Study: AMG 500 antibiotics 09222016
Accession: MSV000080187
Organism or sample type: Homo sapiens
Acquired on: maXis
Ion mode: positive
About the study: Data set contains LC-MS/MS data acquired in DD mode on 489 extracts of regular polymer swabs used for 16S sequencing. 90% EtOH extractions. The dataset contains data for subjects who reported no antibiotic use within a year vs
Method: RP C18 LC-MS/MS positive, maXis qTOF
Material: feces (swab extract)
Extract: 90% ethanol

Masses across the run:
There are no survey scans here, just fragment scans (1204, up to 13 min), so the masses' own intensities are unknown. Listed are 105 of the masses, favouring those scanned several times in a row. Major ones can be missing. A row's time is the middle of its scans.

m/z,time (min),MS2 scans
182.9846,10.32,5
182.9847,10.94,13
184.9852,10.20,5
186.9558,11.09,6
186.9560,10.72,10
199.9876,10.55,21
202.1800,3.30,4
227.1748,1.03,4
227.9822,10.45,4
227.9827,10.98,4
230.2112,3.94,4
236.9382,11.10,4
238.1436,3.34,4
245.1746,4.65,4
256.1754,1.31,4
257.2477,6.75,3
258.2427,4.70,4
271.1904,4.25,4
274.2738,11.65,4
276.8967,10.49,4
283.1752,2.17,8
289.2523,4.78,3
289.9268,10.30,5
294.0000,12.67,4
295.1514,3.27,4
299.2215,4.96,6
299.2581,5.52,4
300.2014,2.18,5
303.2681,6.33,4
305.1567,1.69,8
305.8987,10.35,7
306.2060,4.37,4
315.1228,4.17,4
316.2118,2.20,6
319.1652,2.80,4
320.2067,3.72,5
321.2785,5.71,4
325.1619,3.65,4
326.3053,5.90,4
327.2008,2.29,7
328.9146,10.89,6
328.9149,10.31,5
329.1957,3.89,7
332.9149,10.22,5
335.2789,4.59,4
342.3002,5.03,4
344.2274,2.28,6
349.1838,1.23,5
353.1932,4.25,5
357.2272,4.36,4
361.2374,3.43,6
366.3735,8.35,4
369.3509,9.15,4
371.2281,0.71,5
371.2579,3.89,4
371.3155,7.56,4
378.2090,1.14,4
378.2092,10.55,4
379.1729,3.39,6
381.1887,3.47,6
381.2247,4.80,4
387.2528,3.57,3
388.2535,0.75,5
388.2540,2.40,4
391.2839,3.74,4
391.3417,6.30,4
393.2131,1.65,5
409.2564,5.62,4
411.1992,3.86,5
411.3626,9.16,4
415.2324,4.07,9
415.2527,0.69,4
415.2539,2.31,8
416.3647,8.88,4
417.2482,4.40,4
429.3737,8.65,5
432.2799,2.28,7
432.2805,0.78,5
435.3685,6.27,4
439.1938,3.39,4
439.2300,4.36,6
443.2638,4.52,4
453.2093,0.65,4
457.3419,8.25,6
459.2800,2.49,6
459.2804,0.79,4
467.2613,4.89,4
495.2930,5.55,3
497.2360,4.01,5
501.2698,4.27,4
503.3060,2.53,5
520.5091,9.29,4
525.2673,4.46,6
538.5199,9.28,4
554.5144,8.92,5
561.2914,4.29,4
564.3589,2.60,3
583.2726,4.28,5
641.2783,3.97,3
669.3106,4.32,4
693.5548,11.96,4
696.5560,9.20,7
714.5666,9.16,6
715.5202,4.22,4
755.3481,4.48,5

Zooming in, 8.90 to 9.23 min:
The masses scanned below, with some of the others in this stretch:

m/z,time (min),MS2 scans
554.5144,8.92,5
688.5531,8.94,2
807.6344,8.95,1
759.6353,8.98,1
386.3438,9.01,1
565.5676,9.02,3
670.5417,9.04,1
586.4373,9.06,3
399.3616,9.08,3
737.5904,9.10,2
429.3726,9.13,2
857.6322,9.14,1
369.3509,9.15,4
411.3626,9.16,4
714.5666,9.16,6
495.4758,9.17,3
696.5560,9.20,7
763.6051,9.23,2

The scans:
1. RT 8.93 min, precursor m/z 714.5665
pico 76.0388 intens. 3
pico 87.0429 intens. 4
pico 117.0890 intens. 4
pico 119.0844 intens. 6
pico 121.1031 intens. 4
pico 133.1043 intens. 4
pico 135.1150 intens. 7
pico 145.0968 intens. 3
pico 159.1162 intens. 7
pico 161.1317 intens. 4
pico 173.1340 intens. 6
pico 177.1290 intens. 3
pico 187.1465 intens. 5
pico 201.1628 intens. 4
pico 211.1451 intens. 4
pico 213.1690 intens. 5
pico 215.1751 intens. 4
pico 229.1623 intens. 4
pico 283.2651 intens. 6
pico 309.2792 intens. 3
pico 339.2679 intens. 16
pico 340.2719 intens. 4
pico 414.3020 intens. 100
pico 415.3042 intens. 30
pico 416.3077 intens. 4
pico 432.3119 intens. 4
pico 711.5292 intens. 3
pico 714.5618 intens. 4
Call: Best ion formula, uncertain: C44H76NO6+. This ion alone may not settle the call.

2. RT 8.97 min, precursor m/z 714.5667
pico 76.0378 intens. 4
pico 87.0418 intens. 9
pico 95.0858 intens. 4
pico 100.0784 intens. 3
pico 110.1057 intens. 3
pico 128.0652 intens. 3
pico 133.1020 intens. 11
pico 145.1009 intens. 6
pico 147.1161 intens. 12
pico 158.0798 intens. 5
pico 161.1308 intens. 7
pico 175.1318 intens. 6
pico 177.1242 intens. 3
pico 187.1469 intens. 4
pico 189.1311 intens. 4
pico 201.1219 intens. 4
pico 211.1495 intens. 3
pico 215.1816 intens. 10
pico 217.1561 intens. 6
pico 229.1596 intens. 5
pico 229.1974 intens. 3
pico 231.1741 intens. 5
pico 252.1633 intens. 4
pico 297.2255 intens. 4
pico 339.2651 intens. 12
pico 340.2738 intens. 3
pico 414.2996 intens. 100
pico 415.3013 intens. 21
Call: Ion C44H76NO6+, likely [M+H]+ of C44H75NO6; structure open. Estimated probability 0.89. Likely class: Steroids and steroid derivatives.
Fragment ions: 414.2996 C26H40NO3+; 339.2651 C24H35O+; 175.1318 C9H19O3+; 161.1308 C12H17+; 158.0798 C7H12NO3+; 147.1161 C11H15+; 145.1009 C11H13+
Structure candidates for C44H75NO6 [M+H]+, most likely first: CCCCCCCCC=CCCCCCCCC(=O)OC1CCC2(C)C(CCC3C2CC(O)C2(C)C(C(C)CCC(=O)NCC(=O)O)CCC32)C1 (in silico) (0.10); CCCCCCCCC=CCCCCCCCC(=O)OC1CC2C(CCC3CC(O)CCC32C)C2CCC(C(C)CCC(=O)NCC(=O)O)C12C (in silico) (0.03); not listed (0.87)

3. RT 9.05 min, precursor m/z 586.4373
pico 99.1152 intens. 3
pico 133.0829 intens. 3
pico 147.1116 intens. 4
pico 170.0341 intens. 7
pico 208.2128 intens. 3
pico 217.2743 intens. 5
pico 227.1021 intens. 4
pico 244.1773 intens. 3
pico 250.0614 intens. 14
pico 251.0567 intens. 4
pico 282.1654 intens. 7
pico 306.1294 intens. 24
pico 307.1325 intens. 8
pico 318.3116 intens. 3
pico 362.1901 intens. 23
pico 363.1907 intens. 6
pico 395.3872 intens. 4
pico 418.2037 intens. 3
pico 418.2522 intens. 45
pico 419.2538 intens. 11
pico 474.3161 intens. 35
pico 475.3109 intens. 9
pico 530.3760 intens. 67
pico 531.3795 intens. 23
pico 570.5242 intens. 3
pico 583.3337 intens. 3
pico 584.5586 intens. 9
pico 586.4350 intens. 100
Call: Best ion formula, uncertain: C36H61NO3P+. This scan alone may not settle the call.

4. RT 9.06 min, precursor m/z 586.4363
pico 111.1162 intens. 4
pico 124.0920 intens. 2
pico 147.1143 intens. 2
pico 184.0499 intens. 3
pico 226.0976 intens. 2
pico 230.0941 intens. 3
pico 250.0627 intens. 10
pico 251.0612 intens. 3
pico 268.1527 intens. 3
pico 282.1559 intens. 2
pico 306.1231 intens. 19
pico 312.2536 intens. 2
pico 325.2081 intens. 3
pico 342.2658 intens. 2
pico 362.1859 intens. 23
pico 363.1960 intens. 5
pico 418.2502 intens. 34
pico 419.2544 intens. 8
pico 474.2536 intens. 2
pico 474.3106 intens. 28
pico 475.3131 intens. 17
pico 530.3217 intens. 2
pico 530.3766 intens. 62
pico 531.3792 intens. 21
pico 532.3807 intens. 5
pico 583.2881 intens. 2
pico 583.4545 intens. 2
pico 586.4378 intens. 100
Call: Ion C36H61NO3P+, likely [M+H]+ of C36H60NO3P; structure open.

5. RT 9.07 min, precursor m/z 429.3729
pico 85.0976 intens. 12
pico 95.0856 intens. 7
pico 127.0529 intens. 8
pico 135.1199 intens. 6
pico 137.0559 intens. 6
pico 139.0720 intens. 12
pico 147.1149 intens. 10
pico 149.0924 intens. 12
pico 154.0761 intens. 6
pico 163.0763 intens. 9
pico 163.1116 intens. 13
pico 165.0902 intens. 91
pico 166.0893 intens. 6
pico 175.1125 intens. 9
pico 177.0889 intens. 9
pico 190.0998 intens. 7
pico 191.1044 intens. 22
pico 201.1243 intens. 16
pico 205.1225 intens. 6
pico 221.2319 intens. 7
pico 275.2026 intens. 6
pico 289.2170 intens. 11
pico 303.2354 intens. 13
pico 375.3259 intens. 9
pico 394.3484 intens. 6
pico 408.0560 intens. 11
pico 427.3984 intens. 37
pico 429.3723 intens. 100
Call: The ion is C29H49O2+.

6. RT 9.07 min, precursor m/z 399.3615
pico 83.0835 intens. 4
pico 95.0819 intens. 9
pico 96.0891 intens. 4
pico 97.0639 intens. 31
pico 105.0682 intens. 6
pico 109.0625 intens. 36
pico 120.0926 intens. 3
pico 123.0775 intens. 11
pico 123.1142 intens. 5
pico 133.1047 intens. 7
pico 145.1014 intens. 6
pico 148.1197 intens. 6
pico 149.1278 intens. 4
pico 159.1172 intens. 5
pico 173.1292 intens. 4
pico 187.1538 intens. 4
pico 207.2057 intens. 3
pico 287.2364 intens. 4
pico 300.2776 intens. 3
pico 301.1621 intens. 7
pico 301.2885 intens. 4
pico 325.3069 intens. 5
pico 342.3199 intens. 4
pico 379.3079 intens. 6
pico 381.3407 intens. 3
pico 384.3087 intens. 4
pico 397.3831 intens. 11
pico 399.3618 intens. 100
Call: Ion C28H47O+, likely [M+H]+ of C28H46O; structure open.

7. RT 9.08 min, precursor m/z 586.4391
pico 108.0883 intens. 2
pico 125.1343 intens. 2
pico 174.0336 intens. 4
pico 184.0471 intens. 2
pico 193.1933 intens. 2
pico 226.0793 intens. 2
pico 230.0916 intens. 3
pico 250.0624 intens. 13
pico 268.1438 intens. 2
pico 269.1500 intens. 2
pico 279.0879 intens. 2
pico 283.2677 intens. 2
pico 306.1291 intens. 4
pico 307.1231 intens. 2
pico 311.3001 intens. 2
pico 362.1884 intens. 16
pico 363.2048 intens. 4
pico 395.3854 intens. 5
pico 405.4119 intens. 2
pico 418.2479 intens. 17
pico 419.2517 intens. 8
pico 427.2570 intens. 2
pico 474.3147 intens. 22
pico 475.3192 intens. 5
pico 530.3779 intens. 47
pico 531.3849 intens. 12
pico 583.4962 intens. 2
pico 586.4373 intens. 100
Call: Best ion formula, uncertain: C36H61NO3P+. This scan alone may not settle the call.

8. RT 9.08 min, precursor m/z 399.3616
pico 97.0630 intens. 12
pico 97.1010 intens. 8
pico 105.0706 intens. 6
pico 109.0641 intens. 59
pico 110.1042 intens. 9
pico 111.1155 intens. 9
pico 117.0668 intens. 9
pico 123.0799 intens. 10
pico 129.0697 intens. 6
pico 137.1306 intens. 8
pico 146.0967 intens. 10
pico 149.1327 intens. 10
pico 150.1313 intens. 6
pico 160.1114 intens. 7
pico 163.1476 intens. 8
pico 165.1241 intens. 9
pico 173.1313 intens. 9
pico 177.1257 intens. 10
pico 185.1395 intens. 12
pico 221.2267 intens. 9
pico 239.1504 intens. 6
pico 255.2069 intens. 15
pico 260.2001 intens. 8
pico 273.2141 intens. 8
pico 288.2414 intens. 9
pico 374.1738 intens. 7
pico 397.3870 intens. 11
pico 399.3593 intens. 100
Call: Ion C28H47O+, likely [M+H]+ of C28H46O; structure open.

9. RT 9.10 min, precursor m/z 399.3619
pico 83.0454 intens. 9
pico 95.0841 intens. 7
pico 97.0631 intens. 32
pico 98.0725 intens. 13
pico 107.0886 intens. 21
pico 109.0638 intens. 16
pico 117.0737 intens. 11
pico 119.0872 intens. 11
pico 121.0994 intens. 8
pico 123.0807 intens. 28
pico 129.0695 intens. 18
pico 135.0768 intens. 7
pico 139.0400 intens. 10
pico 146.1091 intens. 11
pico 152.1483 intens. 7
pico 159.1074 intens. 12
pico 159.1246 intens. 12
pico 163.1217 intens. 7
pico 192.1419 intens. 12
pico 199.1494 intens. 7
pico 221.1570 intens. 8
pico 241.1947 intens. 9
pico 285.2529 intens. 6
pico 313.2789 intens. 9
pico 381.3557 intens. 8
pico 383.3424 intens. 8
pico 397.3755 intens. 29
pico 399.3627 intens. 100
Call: Fragments with one fitting formula: 163.1217 C10H15N2+, 129.0695 C10H9+. Formula: undetermined. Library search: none.

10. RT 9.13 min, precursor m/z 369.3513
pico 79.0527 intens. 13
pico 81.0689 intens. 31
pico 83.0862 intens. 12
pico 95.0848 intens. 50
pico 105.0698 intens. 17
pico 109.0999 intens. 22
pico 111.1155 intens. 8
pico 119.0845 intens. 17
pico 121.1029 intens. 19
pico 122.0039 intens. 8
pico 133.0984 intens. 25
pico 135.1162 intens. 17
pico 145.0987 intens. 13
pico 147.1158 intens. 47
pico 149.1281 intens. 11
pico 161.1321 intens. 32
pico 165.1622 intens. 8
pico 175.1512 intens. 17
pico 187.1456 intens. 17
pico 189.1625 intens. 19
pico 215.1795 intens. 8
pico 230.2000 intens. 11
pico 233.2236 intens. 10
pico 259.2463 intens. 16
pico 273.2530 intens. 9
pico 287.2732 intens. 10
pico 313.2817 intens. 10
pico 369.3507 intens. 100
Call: The ion is C27H45+.

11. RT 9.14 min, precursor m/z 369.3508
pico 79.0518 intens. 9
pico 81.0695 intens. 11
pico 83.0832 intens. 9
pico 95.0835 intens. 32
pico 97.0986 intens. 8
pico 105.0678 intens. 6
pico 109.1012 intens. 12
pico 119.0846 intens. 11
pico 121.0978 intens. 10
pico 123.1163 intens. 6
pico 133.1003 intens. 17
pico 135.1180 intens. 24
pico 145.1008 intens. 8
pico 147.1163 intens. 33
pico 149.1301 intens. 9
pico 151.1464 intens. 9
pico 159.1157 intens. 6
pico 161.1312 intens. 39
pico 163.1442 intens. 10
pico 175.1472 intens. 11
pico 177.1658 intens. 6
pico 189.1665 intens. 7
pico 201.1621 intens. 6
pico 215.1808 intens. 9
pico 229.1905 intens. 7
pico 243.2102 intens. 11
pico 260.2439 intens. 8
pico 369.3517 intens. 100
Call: Fragments with one fitting formula: 161.1312 C12H17+, 159.1157 C12H15+, 147.1163 C11H15+, 145.1008 C11H13+, 133.1003 C10H13+, 123.1163 C9H15+, 119.0846 C9H11+, 81.0695 C6H9+. Formula: undetermined. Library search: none.

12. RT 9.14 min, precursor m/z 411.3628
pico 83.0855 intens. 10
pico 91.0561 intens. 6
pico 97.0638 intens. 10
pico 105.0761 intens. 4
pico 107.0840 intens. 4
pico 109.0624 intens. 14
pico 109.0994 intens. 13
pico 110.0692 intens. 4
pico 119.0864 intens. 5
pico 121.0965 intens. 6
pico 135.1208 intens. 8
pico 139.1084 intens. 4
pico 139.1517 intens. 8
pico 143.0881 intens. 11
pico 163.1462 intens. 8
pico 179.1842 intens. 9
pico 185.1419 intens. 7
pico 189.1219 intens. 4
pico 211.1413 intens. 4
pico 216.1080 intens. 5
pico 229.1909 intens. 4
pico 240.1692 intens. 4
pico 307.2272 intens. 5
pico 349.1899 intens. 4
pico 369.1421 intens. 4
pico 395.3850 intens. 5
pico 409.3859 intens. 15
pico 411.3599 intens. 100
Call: Best ion formula, uncertain: C29H47O+. This scan alone may not settle the call.

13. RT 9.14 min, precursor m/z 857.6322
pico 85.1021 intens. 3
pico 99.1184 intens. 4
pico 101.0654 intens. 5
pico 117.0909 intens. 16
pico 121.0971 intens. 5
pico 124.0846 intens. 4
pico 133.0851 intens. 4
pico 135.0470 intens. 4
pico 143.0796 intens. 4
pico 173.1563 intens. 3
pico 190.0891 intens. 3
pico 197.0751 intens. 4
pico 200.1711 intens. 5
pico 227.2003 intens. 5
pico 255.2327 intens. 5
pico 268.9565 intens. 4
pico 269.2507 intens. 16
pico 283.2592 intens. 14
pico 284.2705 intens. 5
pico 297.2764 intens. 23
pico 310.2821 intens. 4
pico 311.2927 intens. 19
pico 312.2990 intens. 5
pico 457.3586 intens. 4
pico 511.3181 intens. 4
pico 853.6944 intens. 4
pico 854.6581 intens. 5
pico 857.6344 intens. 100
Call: Fragments with one fitting formula: 133.0851 C6H13O3+, 117.0909 C6H13O2+. Formula: undetermined. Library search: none.

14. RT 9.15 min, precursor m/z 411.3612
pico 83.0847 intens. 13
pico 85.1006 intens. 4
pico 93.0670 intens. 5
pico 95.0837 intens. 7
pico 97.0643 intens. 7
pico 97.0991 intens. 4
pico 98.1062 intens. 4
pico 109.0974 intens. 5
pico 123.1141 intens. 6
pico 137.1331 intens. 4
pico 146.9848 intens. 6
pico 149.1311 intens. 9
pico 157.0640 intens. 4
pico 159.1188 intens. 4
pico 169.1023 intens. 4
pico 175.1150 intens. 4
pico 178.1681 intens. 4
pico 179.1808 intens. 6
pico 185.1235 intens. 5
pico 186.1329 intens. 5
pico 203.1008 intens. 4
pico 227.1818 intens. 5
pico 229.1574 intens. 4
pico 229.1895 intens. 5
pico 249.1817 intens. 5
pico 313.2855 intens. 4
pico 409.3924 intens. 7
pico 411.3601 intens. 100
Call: Best ion formula, uncertain: C29H47O+. This scan alone may not settle the call.

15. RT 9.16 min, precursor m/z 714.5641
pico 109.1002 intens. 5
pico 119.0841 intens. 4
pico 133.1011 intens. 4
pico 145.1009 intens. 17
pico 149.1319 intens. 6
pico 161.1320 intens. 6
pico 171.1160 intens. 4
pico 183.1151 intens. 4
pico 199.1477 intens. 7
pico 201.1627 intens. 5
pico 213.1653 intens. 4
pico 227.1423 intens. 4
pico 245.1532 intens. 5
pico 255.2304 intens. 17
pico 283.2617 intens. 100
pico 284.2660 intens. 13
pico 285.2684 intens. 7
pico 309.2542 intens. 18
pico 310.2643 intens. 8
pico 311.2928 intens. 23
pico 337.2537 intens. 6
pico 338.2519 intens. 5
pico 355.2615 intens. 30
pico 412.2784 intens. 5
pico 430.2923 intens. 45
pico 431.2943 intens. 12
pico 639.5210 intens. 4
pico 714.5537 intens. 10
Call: Ion C44H76NO6+, likely [M+H]+ of C44H75NO6; structure open. Estimated probability 0.82.
Fragment ions: 430.2923 C26H40NO4+; 355.2615 C24H35O2+; 338.2519 C16H36NO6+; 311.2928 C20H39O2+; 283.2617 C18H35O2+; 255.2304 C16H31O2+; 245.1532 C16H21O2+; 227.1423 C16H19O+; 201.1627 C15H21+; 199.1477 C15H19+; 171.1160 C13H15+; 161.1320 C12H17+; 149.1319 C11H17+; 145.1009 C11H13+; 119.0841 C9H11+; 109.1002 C8H13+
Structure candidates for C44H75NO6 [M+H]+, most likely first: CCCCCCCCCCCCCCCCCC(=O)OC1CCC2(C)C(CCC3C2CC(=O)C2(C)C(C(C)CCC(=O)NCC(=O)O)CCC32)C1 (in silico) (0.15); not listed (0.85)

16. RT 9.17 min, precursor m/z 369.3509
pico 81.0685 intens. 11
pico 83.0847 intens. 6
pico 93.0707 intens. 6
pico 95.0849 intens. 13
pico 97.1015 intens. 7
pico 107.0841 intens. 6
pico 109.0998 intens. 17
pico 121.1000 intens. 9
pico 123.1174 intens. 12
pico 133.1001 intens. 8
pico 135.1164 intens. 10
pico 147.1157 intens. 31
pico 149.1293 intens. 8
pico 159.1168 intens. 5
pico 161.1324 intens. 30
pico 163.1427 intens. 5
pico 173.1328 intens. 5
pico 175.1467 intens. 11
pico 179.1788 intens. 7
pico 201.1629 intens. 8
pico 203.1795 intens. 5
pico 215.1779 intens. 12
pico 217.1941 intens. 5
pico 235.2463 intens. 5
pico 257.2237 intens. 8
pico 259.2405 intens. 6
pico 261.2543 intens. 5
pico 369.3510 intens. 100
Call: Tentatively 5-beta-cholestan-3-beta,6-beta-diol, CC(C)CCCC(C)C1CCC2C3CC(O)C4CC(O)CCC4(C)C3CCC12C or a related isomer (C27H48O2, [M+H-2H2O]+). Estimated probability 0.67. Likely class: Steroids and steroid derivatives.
Fragment ions: 369.3510 precursor; 259.2405 C19H31+; 217.1941 C16H25+; 215.1779 C16H23+; 201.1629 C15H21+; 179.1788 C13H23+; 175.1467 C13H19+; 161.1324 C12H17+; 159.1168 C12H15+; 147.1157 C11H15+; 135.1164 C10H15+; 133.1001 C10H13+; 121.1000 C9H13+; 109.0998 C8H13+; 107.0841 C8H11+; 97.1015 C7H13+; 95.0849 C7H11+; 83.0847 C6H11+; 81.0685 C6H9+

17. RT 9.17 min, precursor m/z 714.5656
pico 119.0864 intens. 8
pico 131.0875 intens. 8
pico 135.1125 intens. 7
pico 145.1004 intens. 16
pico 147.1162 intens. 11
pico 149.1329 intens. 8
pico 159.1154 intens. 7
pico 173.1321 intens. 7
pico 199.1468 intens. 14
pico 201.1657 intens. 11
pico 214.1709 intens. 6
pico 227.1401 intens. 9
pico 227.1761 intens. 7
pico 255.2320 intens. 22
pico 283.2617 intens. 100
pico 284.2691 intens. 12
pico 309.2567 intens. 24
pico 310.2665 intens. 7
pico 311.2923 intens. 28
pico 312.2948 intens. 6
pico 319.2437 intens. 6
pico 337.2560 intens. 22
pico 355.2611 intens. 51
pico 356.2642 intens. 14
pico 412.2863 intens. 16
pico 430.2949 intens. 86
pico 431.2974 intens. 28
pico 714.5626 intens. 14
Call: Best ion formula, uncertain: C44H76NO6+. Estimated probability 0.85.
Fragment ions: 714.5626 precursor; 355.2611 C24H35O2+; 337.2560 C17H37O6+; 311.2923 C20H39O2+; 309.2567 C23H33+; 283.2617 C18H35O2+; 199.1468 C15H19+; 173.1321 C13H17+; 159.1154 C12H15+; 147.1162 C11H15+; 145.1004 C11H13+

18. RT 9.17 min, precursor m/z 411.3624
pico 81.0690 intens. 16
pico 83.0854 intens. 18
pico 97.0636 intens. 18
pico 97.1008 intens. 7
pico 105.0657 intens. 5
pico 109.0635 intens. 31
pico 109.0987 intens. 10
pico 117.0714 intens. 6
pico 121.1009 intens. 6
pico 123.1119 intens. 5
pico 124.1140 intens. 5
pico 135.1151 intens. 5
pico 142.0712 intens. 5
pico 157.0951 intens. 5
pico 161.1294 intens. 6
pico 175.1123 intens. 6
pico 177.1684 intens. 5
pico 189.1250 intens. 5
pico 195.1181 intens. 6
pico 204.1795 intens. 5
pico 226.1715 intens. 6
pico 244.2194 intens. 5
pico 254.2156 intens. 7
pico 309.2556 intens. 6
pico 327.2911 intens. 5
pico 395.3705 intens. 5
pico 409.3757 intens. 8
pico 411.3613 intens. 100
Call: Best ion formula, uncertain: C29H47O+.

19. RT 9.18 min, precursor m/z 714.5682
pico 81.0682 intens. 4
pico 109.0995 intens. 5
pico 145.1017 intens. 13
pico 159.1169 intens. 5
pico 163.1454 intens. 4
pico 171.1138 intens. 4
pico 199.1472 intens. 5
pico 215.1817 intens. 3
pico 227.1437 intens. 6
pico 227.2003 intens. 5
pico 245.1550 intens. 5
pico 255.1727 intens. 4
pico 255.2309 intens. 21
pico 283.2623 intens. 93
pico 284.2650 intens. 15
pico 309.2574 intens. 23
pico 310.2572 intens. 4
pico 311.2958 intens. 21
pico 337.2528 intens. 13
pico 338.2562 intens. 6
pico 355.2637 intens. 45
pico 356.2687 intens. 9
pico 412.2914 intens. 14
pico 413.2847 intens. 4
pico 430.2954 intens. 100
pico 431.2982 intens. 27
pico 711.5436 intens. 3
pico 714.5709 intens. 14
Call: Best ion formula, uncertain: C44H76NO6+. This scan alone may not settle the call.

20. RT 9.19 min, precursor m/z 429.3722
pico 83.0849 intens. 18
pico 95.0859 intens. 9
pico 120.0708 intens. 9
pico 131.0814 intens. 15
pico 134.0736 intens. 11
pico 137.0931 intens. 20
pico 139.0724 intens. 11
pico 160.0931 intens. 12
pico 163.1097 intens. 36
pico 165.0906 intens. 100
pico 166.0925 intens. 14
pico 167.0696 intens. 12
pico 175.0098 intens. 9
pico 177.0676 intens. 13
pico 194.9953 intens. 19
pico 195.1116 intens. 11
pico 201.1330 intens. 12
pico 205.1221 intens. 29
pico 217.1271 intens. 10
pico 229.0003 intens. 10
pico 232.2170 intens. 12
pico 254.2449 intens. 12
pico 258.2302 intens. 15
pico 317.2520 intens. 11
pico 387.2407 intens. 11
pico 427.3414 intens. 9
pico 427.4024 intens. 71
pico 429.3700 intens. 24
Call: The ion is C29H49O2+. Some main peaks are unassigned, so the spectrum may be mixed.

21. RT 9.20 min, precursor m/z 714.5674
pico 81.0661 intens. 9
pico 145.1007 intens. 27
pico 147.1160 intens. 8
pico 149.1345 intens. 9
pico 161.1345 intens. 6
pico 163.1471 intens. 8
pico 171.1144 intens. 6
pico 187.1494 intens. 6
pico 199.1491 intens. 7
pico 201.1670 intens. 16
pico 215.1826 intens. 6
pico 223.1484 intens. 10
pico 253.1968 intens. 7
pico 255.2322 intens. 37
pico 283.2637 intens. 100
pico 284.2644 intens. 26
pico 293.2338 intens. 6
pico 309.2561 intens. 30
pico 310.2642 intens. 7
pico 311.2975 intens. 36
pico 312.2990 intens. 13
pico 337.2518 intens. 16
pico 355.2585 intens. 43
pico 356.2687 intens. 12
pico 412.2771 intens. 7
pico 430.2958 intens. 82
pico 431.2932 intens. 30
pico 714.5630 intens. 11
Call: Best ion formula, uncertain: C44H76NO6+. This scan alone may not settle the call.

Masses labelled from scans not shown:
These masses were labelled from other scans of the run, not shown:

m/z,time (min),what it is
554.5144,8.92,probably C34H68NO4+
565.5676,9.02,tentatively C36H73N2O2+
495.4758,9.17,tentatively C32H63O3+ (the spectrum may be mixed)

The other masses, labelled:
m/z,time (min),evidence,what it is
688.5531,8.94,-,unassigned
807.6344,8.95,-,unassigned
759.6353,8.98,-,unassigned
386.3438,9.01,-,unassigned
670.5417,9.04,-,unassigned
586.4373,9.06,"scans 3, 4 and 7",probably C36H60NO3P [M+H]+
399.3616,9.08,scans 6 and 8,probably C28H46O [M+H]+
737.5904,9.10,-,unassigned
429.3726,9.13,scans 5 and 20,probably C29H49O2+
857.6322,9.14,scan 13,unassigned
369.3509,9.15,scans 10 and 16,"tentatively 5-beta-cholestan-3-beta,6-beta-diol or an isomer, C27H48O2 [M+H-2H2O]+"
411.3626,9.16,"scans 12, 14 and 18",tentatively C29H47O+
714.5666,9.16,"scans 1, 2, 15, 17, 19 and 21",probably C44H75NO6 [M+H]+
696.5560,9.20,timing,probably [M+H-H2O]+ of the molecule that gives 714.5666 (C44H75NO6)
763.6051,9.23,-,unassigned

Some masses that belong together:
- At 9.16 min, 2 masses probably come from one molecule, C44H75NO6: 714.5666 [M+H]+ and 696.5560 [M+H-H2O]+.